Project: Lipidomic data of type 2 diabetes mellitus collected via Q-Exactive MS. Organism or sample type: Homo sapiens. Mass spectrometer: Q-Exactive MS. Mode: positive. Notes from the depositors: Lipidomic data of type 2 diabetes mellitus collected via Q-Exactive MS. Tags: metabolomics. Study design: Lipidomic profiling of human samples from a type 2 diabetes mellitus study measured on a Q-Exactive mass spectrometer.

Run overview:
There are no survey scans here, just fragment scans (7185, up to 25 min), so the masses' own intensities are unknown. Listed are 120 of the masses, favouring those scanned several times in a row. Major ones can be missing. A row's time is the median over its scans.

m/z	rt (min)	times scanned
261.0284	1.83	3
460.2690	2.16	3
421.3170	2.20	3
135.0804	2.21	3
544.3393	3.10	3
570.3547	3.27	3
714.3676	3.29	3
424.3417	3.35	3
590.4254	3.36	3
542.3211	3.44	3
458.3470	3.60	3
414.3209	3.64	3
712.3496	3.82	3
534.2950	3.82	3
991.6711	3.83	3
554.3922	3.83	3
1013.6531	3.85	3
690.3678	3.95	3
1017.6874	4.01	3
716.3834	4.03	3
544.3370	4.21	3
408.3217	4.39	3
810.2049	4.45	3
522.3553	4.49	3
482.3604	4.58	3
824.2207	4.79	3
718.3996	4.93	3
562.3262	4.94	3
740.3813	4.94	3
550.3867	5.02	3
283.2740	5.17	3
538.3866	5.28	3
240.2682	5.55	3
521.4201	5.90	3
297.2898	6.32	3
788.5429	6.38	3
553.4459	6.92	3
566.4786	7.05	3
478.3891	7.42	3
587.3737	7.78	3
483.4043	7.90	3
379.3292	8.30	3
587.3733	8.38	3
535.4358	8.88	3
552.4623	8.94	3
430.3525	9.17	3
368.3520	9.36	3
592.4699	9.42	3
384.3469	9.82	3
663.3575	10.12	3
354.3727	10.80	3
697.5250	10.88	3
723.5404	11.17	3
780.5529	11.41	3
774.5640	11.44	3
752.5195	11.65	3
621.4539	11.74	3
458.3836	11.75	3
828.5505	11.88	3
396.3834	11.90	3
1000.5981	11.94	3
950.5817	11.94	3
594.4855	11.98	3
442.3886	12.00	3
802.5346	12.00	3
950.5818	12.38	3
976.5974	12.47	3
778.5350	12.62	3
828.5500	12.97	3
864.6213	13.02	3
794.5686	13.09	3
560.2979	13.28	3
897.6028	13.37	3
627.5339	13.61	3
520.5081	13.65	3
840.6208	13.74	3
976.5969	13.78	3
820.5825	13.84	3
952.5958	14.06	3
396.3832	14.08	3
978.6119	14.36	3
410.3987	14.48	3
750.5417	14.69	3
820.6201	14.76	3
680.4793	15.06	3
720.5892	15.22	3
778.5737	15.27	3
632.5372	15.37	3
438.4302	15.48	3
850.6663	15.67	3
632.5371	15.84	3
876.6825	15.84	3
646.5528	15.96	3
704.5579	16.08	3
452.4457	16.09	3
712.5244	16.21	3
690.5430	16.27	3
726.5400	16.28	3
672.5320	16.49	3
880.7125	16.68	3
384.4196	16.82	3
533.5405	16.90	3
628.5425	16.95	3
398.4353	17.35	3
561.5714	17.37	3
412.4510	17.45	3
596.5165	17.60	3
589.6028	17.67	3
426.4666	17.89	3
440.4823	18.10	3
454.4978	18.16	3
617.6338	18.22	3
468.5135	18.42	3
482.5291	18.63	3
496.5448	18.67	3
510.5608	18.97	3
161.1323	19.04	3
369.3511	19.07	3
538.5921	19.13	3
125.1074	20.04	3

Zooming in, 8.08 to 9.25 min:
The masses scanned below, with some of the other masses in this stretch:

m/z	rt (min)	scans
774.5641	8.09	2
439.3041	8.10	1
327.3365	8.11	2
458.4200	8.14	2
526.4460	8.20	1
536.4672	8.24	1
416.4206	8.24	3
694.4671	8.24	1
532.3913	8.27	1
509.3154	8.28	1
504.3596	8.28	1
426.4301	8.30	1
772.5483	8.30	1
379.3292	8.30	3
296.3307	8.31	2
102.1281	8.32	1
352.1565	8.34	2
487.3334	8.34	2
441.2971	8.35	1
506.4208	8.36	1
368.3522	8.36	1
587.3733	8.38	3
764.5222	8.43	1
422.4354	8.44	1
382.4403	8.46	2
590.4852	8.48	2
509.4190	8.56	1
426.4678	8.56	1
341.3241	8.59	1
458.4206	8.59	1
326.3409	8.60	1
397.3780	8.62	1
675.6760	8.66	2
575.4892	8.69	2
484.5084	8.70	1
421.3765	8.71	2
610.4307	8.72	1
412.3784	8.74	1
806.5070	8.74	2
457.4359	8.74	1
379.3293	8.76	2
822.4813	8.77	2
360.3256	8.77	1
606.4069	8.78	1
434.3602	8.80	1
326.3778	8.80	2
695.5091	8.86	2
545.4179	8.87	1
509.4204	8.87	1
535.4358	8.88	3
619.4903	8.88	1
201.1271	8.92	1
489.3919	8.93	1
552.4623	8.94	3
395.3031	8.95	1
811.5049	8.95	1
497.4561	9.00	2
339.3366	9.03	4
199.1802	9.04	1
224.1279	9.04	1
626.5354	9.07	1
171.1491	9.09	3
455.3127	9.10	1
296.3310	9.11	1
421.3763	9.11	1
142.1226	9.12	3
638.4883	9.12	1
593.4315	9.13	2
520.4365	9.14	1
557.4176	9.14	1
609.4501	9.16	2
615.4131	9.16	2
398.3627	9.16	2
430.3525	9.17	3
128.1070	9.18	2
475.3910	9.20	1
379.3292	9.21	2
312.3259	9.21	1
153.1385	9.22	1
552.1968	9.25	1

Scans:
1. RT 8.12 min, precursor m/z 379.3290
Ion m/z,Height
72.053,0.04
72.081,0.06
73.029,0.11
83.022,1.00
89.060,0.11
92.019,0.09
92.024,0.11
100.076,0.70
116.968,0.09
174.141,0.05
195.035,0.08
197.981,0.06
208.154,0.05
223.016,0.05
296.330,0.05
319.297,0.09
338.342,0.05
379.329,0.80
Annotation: By mass alone: 100.076 C5H10NO+, 92.024 C4H2N3+, 89.060 C4H9O2+, 73.029 C3H5O2+, 72.081 C4H10N+. No formula scored well. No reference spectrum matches.

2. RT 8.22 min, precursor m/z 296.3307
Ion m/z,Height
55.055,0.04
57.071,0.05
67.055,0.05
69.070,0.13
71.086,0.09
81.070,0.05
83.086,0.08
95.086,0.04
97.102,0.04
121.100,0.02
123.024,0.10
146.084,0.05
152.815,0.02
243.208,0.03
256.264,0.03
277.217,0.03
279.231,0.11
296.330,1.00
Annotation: Ion formula probably C20H42N+. Estimated probability 0.82.
Peak assignments:
  m/z 296.330 C20H42N+ (precursor)
  m/z 97.102 C7H13+ loss of C13H29N
  m/z 95.086 C7H11+
  m/z 83.086 C6H11+
  m/z 81.070 C6H9+
  m/z 71.086 C5H11+
  m/z 69.070 C5H9+
  m/z 67.055 C5H7+
  m/z 57.071 C4H9+
  m/z 55.055 C4H7+

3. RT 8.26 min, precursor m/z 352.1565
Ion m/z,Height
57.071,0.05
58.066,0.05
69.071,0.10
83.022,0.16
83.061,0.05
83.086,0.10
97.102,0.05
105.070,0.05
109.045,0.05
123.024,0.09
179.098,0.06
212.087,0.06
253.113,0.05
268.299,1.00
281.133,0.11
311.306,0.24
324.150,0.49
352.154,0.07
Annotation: By mass alone: 105.070 C8H9+, 97.102 C7H13+, 83.086 C6H11+, 83.061 C4H7N2+, 69.071 C5H9+. No formula scored well. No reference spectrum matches.

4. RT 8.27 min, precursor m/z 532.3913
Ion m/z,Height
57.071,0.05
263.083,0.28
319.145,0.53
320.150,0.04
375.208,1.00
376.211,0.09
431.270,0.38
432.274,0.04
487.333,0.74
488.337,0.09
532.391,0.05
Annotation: Composition C32H55NO3P+; not identified further.

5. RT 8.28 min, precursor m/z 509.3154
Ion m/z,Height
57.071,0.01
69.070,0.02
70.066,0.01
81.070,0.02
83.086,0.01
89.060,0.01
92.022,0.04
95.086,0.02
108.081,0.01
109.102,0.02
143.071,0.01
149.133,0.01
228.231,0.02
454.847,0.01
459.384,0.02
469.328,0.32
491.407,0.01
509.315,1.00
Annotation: Composition C30H47NaO3P+; not identified further. Another ion of the same compound would help confirm this.

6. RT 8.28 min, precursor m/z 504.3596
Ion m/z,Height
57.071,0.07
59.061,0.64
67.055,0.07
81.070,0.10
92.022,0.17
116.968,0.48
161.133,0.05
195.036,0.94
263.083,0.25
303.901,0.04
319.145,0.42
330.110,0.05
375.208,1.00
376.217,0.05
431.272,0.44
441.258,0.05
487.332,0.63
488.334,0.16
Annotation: Composition C30H51NO3P+; not identified further. Another ion of the same compound would help confirm this.

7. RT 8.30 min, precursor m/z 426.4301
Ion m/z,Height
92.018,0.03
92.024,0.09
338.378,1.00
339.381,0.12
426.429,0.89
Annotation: Composition C27H56NO2+; not identified further.

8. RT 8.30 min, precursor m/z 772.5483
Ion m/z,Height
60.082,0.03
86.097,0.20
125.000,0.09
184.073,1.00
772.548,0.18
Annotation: Probably PC 34:3;O, C42H78NO9P, as [M+H]+. Estimated probability 0.87.
Peak assignments:
  m/z 772.548 C42H79NO9P+ (precursor)
  m/z 184.073 C5H15NO4P+
  m/z 125.000 C2H6O4P+
  m/z 86.097 C5H12N+

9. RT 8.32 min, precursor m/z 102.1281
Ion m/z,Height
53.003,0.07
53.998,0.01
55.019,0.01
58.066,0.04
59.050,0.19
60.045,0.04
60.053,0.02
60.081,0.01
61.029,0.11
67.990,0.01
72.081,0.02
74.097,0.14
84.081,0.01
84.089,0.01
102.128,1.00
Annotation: Ion formula probably C6H16N+.

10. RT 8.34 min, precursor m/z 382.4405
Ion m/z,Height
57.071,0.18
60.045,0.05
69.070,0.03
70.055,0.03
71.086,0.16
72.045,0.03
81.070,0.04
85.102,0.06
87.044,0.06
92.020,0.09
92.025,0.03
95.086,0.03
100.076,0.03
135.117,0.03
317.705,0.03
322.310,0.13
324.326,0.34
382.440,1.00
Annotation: Composition C26H56N+; not identified further. A better scan would help confirm this.

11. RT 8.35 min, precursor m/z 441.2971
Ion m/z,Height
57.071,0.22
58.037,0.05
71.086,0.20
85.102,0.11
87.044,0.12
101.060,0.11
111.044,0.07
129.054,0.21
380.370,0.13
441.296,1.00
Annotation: Ion formula probably C26H42NaO4+. A better scan would help confirm this. Estimated probability 0.69.
Peak assignments:
  m/z 441.296 C26H42NaO4+ (precursor)
  m/z 129.054 C6H9O3+
  m/z 111.044 C6H7O2+
  m/z 101.060 C5H9O2+
  m/z 87.044 C4H7O2+
  m/z 85.102 C6H13+
  m/z 71.086 C5H11+
  m/z 57.071 C4H9+
Structure candidates for C26H42O4 [M+Na]+, most likely first:
  0.08 Diisononyl phthalate, CC(C)CCCCCCOC(=O)c1ccccc1C(=O)OCCCCCCC(C)C
  0.03 bis(2-ethylheptyl) benzene-1,2-dicarboxylate, CCCCCC(CC)COC(=O)c1ccccc1C(=O)OCC(CC)CCCCC
  0.89 not listed

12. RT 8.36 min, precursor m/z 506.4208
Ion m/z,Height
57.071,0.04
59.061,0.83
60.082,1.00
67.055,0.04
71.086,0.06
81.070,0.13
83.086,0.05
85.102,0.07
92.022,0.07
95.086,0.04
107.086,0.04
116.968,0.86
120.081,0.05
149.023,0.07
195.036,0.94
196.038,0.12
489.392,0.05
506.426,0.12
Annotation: By mass alone: 149.023 C8H5O3+, 85.102 C6H13+, 83.086 C6H11+, 81.070 C6H9+, 71.086 C5H11+. No formula scored well. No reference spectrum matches.

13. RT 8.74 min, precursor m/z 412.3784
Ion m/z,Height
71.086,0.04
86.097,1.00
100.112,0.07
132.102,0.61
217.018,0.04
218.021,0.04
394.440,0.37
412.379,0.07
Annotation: Likely formula C25H49NO3 ([M+H]+, ion C25H50NO3+). Estimated probability 1.00. Likely class: Carboxylic acids and derivatives.
Peak assignments:
  m/z 412.379 C25H50NO3+ (precursor)
  m/z 132.102 C6H14NO2+
  m/z 100.112 C6H14N+
  m/z 86.097 C5H12N+

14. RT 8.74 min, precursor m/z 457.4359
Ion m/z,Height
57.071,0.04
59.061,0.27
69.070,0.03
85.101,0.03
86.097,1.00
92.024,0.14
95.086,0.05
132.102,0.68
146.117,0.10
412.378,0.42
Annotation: Likely formula C27H53NO3 ([M+NH4]+, ion C27H57N2O3+). Estimated probability 0.97. Likely class: Carboxylic acids and derivatives.
Peak assignments:
  m/z 146.117 C7H16NO2+
  m/z 132.102 C6H14NO2+
  m/z 95.086 C7H11+
  m/z 86.097 C5H12N+
  m/z 59.061 C2H7N2+
  m/z 57.071 C4H9+
Structure candidates for C27H53NO3 [M+NH4]+, most likely first:
  0.17 2-(henicosanoylamino)-4-methylpentanoic acid, CCCCCCCCCCCCCCCCCCCCC(=O)NC(CC(C)C)C(=O)O (in silico)
  0.03 2-(henicosanoylamino)-3-methylpentanoic acid, CCCCCCCCCCCCCCCCCCCCC(=O)NC(C(=O)O)C(C)CC (in silico)
  0.80 not listed

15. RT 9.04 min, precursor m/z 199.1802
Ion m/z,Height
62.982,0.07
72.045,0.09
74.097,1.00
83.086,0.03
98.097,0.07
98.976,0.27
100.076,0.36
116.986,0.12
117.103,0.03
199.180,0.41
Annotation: Likely formula C11H22N2O ([M+H]+, ion C11H23N2O+). Estimated probability 0.97.
Peak assignments:
  m/z 199.180 C11H23N2O+ (precursor)
  m/z 100.076 C5H10NO+ loss of C6H13N
  m/z 98.097 C6H12N+ loss of C5H11NO
  m/z 74.097 C4H12N+ loss of C7H11NO
  m/z 72.045 C3H6NO+ loss of C8H17N
Structure candidates for C11H22N2O [M+H]+, most likely first:
  0.14 3-cyclohexyl-1,1-diethylurea, CCN(CC)C(=O)NC1CCCCC1
  0.86 not listed

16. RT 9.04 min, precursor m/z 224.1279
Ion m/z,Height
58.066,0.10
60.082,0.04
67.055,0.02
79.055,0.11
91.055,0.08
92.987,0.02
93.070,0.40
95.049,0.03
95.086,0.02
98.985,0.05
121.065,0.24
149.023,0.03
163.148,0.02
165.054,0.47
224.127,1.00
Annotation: Composition C12H18NO3+; not identified further. Estimated probability 1.00.
Peak assignments:
  m/z 224.127 C12H18NO3+ (precursor)
  m/z 165.054 C9H9O3+ loss of C3H9N
  m/z 121.065 C8H9O+ loss of C4H9NO2
  m/z 95.086 C7H11+ loss of C5H7NO3
  m/z 95.049 C6H7O+ loss of C6H11NO2
  m/z 93.070 C7H9+ loss of C5H9NO3
  m/z 91.055 C7H7+ loss of C5H11NO3
  m/z 79.055 C6H7+ loss of C6H11NO3
  m/z 67.055 C5H7+ loss of C7H11NO3
  m/z 60.082 C3H10N+ loss of C9H8O3
  m/z 58.066 C3H8N+ loss of C9H10O3
Structure candidates for C12H18NO3 [M]+, most likely first:
  0.10 tyrosine betaine, C[N+](C)(C)C(Cc1ccc(O)cc1)C(=O)O
  0.05 C[N+](C)(C)CC(OC(=O)O)c1ccccc1 (in silico)
  0.85 not listed

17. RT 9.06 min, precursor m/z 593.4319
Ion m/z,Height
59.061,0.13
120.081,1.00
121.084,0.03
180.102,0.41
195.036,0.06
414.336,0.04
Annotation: Likely formula C37H56N2O4 ([M+H]+, ion C37H57N2O4+). Estimated probability 0.97. Likely class: Carboxylic acids and derivatives.
Peak assignments:
  m/z 180.102 C10H14NO2+
  m/z 120.081 C8H10N+
  m/z 59.061 C2H7N2+
Structure candidates for C37H56N2O4 [M+H]+, most likely first:
  0.15 CCCCCCCCCCCCCCCCCC(=O)NC(Cc1ccccc1)C(=O)NC(Cc1ccccc1)C(=O)OC (in silico)
  0.85 not listed

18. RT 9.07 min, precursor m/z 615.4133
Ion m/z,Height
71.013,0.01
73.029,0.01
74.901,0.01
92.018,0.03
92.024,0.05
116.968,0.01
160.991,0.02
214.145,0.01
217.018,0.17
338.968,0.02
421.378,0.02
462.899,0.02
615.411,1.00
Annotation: Comes out with scan 17, and the two masses fit one molecule, C37H56N2O4, as [M+H]+ there and [M+Na]+ here. That would make the ion C37H56N2NaO4+.

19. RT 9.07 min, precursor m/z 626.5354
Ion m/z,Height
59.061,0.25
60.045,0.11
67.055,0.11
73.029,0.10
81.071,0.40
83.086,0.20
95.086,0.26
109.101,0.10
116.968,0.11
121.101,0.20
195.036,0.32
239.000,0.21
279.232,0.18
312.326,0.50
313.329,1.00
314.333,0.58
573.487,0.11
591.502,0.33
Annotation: Ion formula probably C37H72NO6+. The call may need more than this one scan.

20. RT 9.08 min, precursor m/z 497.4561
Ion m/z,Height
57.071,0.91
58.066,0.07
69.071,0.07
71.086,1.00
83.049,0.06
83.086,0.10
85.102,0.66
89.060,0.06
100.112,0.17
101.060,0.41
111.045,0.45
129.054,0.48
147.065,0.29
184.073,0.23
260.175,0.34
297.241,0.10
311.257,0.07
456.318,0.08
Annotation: Composition C31H61O4+; not identified further. Estimated probability 0.99. Likely class: Fatty Acyls.
Peak assignments:
  m/z 147.065 C6H11O4+
  m/z 129.054 C6H9O3+
  m/z 111.045 C6H7O2+
  m/z 101.060 C5H9O2+
  m/z 85.102 C6H13+
  m/z 83.086 C6H11+
  m/z 83.049 C5H7O+
  m/z 71.086 C5H11+
  m/z 69.071 C5H9+
  m/z 57.071 C4H9+

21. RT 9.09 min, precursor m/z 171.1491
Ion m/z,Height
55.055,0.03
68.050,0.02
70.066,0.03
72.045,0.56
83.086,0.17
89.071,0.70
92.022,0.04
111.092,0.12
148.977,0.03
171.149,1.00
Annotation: Likely formula C9H18N2O ([M+H]+, ion C9H19N2O+). Estimated probability 0.92.
Peak assignments:
  m/z 171.149 C9H19N2O+ (precursor)
  m/z 111.092 C6H11N2+ loss of C3H8O
  m/z 89.071 C3H9N2O+ loss of C6H10
  m/z 83.086 C6H11+ loss of C3H8N2O
  m/z 72.045 C3H6NO+ loss of C6H13N
Structure candidates for C9H18N2O [M+H]+, most likely first:
  0.28 3-Cyclohexyl-1,1-dimethylurea, CN(C)C(=O)NC1CCCCC1
  0.72 not listed

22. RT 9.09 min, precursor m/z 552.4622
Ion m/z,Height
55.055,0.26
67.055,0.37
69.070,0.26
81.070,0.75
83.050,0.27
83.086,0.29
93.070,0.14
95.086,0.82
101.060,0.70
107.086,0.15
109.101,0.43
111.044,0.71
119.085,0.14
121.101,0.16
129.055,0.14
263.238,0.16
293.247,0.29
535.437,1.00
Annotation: Ion formula probably C33H62NO5+. Estimated probability 0.53.
Peak assignments:
  m/z 535.437 C33H59O5+ loss of NH3
  m/z 263.238 C18H31O+
  m/z 129.055 C6H9O3+
  m/z 121.101 C9H13+
  m/z 119.085 C9H11+
  m/z 111.044 C6H7O2+
  m/z 109.101 C8H13+
  m/z 107.086 C8H11+
  m/z 101.060 C5H9O2+
  m/z 95.086 C7H11+
  m/z 93.070 C7H9+
  m/z 83.086 C6H11+
  m/z 83.050 C5H7O+
  m/z 81.070 C6H9+
  m/z 69.070 C5H9+
  m/z 67.055 C5H7+
  m/z 55.055 C4H7+

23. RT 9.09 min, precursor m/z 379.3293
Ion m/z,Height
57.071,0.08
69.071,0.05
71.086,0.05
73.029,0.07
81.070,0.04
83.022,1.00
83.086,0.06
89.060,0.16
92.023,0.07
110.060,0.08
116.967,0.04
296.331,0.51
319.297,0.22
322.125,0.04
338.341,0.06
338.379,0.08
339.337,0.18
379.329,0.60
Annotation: By mass alone: 110.060 C6H8NO+, 89.060 C4H9O2+, 83.086 C6H11+, 73.029 C3H5O2+, 69.071 C5H9+. No formula scored well. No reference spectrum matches.

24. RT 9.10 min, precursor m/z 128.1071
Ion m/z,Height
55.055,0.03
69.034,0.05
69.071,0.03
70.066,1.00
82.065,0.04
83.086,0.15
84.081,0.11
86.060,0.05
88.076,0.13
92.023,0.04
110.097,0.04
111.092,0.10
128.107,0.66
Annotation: Composition C7H14NO+; not identified further. Estimated probability 0.99.
Peak assignments:
  m/z 128.107 C7H14NO+ (precursor)
  m/z 110.097 C7H12N+ loss of H2O
  m/z 88.076 C4H10NO+ loss of C3H4
  m/z 86.060 C4H8NO+ loss of C3H6
  m/z 84.081 C5H10N+ loss of C2H4O
  m/z 83.086 C6H11+ loss of CH3NO
  m/z 82.065 C5H8N+ loss of C2H6O
  m/z 70.066 C4H8N+ loss of C3H6O
  m/z 69.034 C4H5O+ loss of C3H9N

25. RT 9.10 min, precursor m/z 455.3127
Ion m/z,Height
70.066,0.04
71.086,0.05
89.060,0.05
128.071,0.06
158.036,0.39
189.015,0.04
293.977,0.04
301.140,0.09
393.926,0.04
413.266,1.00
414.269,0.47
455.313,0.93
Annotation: Ion formula probably C27H44NaO4+. Estimated probability 0.58.
Peak assignments:
  m/z 455.313 C27H44NaO4+ (precursor)
  m/z 413.266 C24H38NaO4+ loss of C3H6
  m/z 158.036 C10H6O2+•
  m/z 71.086 C5H11+
Structure candidates for C27H44O4 [M+Na]+, most likely first:
  0.29 1-O-hexadecyl 2-O-propan-2-yl benzene-1,2-dicarboxylate, CCCCCCCCCCCCCCCCOC(=O)c1ccccc1C(=O)OC(C)C
  0.71 not listed

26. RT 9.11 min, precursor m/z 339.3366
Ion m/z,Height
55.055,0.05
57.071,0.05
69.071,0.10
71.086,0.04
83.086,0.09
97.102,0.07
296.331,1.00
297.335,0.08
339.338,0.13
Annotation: Composition C21H43N2O+; not identified further. Estimated probability 0.95. Likely class: Carboximidic acids and derivatives.
Peak assignments:
  m/z 339.338 C21H43N2O+ (precursor)
  m/z 296.331 C20H42N+ loss of HNCO
  m/z 97.102 C7H13+
  m/z 83.086 C6H11+
  m/z 71.086 C5H11+
  m/z 69.071 C5H9+
  m/z 57.071 C4H9+
  m/z 55.055 C4H7+

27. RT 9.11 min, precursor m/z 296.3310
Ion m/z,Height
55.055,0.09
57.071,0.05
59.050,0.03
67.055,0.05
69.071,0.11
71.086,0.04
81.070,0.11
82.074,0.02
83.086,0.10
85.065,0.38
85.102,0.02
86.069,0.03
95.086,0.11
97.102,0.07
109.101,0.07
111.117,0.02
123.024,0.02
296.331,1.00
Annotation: Composition C20H42N+; not identified further. A better scan would help confirm this. Estimated probability 0.95.
Peak assignments:
  m/z 296.331 C20H42N+ (precursor)
  m/z 111.117 C8H15+ loss of C12H27N
  m/z 109.101 C8H13+
  m/z 97.102 C7H13+ loss of C13H29N
  m/z 95.086 C7H11+
  m/z 85.102 C6H13+
  m/z 83.086 C6H11+
  m/z 81.070 C6H9+
  m/z 71.086 C5H11+
  m/z 69.071 C5H9+
  m/z 67.055 C5H7+
  m/z 57.071 C4H9+
  m/z 55.055 C4H7+

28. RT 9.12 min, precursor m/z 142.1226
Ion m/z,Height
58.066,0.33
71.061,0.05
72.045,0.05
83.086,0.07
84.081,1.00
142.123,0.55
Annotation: Likely formula C8H15NO ([M+H]+, ion C8H16NO+). Estimated probability 0.72.
Peak assignments:
  m/z 142.123 C8H16NO+ (precursor)
  m/z 84.081 C5H10N+ loss of C3H6O
  m/z 83.086 C6H11+ loss of C2H5NO
  m/z 72.045 C3H6NO+ loss of C5H10
  m/z 58.066 C3H8N+ loss of C5H8O

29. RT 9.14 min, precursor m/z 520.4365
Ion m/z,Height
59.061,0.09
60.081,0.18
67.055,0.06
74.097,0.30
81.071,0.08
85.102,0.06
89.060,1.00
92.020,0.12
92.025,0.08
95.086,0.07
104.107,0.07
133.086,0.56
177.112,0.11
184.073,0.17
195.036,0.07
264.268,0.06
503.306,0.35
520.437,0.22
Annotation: By mass alone: 133.086 C6H13O3+, 104.107 C5H14NO+, 92.025 C4H2N3+, 89.060 C4H9O2+, 85.102 C6H13+, 74.097 C4H12N+. No formula scored well. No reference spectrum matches.

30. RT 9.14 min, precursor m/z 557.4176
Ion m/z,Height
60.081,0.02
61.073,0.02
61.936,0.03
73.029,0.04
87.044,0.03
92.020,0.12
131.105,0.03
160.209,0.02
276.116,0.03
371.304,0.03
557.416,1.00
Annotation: By mass alone: 87.044 C4H7O2+, 73.029 C3H5O2+, 60.081 C3H10N+. No formula scored well. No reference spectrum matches.

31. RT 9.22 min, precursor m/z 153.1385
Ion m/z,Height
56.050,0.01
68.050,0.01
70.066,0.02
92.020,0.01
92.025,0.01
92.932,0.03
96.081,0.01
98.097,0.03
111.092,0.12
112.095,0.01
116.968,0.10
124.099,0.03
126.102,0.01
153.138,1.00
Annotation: Composition C9H17N2+; not identified further. Estimated probability 0.99.
Peak assignments:
  m/z 153.138 C9H17N2+ (precursor)
  m/z 111.092 C6H11N2+ loss of C3H6
  m/z 98.097 C6H12N+ loss of C3H5N
  m/z 96.081 C6H10N+ loss of C3H7N
  m/z 70.066 C4H8N+ loss of C5H9N
  m/z 68.050 C4H6N+ loss of C5H11N
  m/z 56.050 C3H6N+ loss of C6H11N

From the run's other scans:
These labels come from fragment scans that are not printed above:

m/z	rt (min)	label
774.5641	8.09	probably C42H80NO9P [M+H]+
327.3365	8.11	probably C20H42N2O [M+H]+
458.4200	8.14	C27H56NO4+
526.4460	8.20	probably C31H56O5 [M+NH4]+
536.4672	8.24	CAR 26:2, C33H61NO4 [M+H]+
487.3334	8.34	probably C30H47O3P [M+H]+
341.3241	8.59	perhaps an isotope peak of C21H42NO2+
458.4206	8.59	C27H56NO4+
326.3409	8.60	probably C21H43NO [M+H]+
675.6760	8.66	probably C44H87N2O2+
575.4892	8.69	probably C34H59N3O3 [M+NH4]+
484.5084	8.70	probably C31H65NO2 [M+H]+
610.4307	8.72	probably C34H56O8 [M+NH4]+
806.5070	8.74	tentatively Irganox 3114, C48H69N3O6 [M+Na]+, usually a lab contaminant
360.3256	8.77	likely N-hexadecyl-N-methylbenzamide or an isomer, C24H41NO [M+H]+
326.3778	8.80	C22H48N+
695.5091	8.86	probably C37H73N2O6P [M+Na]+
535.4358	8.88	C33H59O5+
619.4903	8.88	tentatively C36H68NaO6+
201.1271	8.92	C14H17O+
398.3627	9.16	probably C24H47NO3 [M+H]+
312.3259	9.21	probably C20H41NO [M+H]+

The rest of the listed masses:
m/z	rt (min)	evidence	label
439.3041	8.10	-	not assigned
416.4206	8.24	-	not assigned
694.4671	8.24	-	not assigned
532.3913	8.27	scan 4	probably C32H55NO3P+
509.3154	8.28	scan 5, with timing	probably [M+Na]+ of the molecule that gives 487.3334 (C30H47O3P)
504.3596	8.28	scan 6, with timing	probably [M+NH4]+ of the molecule that gives 487.3334 (C30H47O3P)
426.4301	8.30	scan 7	probably C27H56NO2+
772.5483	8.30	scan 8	likely PC 34:3;O, C42H78NO9P [M+H]+
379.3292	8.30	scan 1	not assigned
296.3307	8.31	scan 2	tentatively C20H42N+
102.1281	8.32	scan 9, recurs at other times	tentatively C6H16N+ (perhaps background, or a peak's tail)
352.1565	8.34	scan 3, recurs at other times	not assigned (perhaps background, or a peak's tail)
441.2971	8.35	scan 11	tentatively C26H42NaO4+
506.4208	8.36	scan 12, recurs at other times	not assigned (perhaps background, or a peak's tail)
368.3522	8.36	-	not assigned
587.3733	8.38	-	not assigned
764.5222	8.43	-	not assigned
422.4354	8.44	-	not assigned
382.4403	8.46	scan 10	probably C26H56N+
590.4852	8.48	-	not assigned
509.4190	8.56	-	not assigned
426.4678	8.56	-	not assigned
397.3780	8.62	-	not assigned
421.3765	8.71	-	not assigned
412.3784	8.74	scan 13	probably C25H49NO3 [M+H]+
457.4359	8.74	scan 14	probably C27H53NO3 [M+NH4]+
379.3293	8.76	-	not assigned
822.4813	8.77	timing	probably [M+K]+ of the molecule that gives 806.5070 (tentatively Irganox 3114), usually a lab contaminant
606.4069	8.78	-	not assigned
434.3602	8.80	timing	probably [M+Na]+ of the molecule that gives 412.3784 (C25H49NO3)
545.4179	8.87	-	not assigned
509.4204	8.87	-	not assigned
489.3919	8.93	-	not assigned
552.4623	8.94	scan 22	tentatively C33H62NO5+
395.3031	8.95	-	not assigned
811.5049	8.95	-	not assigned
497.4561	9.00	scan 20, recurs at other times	C31H61O4+ (perhaps background, or a peak's tail)
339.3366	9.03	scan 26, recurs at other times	C21H43N2O+ (perhaps background, or a peak's tail)
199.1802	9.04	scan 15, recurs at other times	probably C11H22N2O [M+H]+ (perhaps background, or a peak's tail)
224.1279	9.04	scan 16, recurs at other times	C12H18NO3+ (perhaps background, or a peak's tail)
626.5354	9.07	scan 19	tentatively C37H72NO6+
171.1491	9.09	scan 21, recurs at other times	probably C9H18N2O [M+H]+ (perhaps background, or a peak's tail)
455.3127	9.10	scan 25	tentatively C27H44NaO4+
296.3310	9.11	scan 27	probably C20H42N+
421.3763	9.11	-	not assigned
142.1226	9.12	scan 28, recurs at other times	probably C8H15NO [M+H]+ (perhaps background, or a peak's tail)
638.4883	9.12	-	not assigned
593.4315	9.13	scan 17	probably C37H56N2O4 [M+H]+
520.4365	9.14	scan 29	not assigned
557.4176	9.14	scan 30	not assigned
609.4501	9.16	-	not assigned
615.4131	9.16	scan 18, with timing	probably [M+Na]+ of the molecule that gives 593.4315 (C37H56N2O4)
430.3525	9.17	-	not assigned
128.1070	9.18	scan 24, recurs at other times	C7H14NO+ (perhaps background, or a peak's tail)
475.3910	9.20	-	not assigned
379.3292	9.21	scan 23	not assigned
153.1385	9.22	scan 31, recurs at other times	C9H17N2+ (perhaps background, or a peak's tail)
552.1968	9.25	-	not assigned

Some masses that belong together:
- At 8.34 min, 3 masses probably come from one molecule, C30H47O3P: 487.3334 [M+H]+, 509.3154 [M+Na]+ and 504.3596 [M+NH4]+.
- At 8.74 min, 2 masses probably come from one molecule, C25H49NO3: 412.3784 [M+H]+ and 434.3602 [M+Na]+.
- At 8.74 min, 2 masses probably come from one molecule, tentatively Irganox 3114 (C48H69N3O6), usually a lab contaminant: 806.5070 [M+Na]+ and 822.4813 [M+K]+.
- At 9.13 min, 2 masses probably come from one molecule, C37H56N2O4: 593.4315 [M+H]+ and 615.4131 [M+Na]+.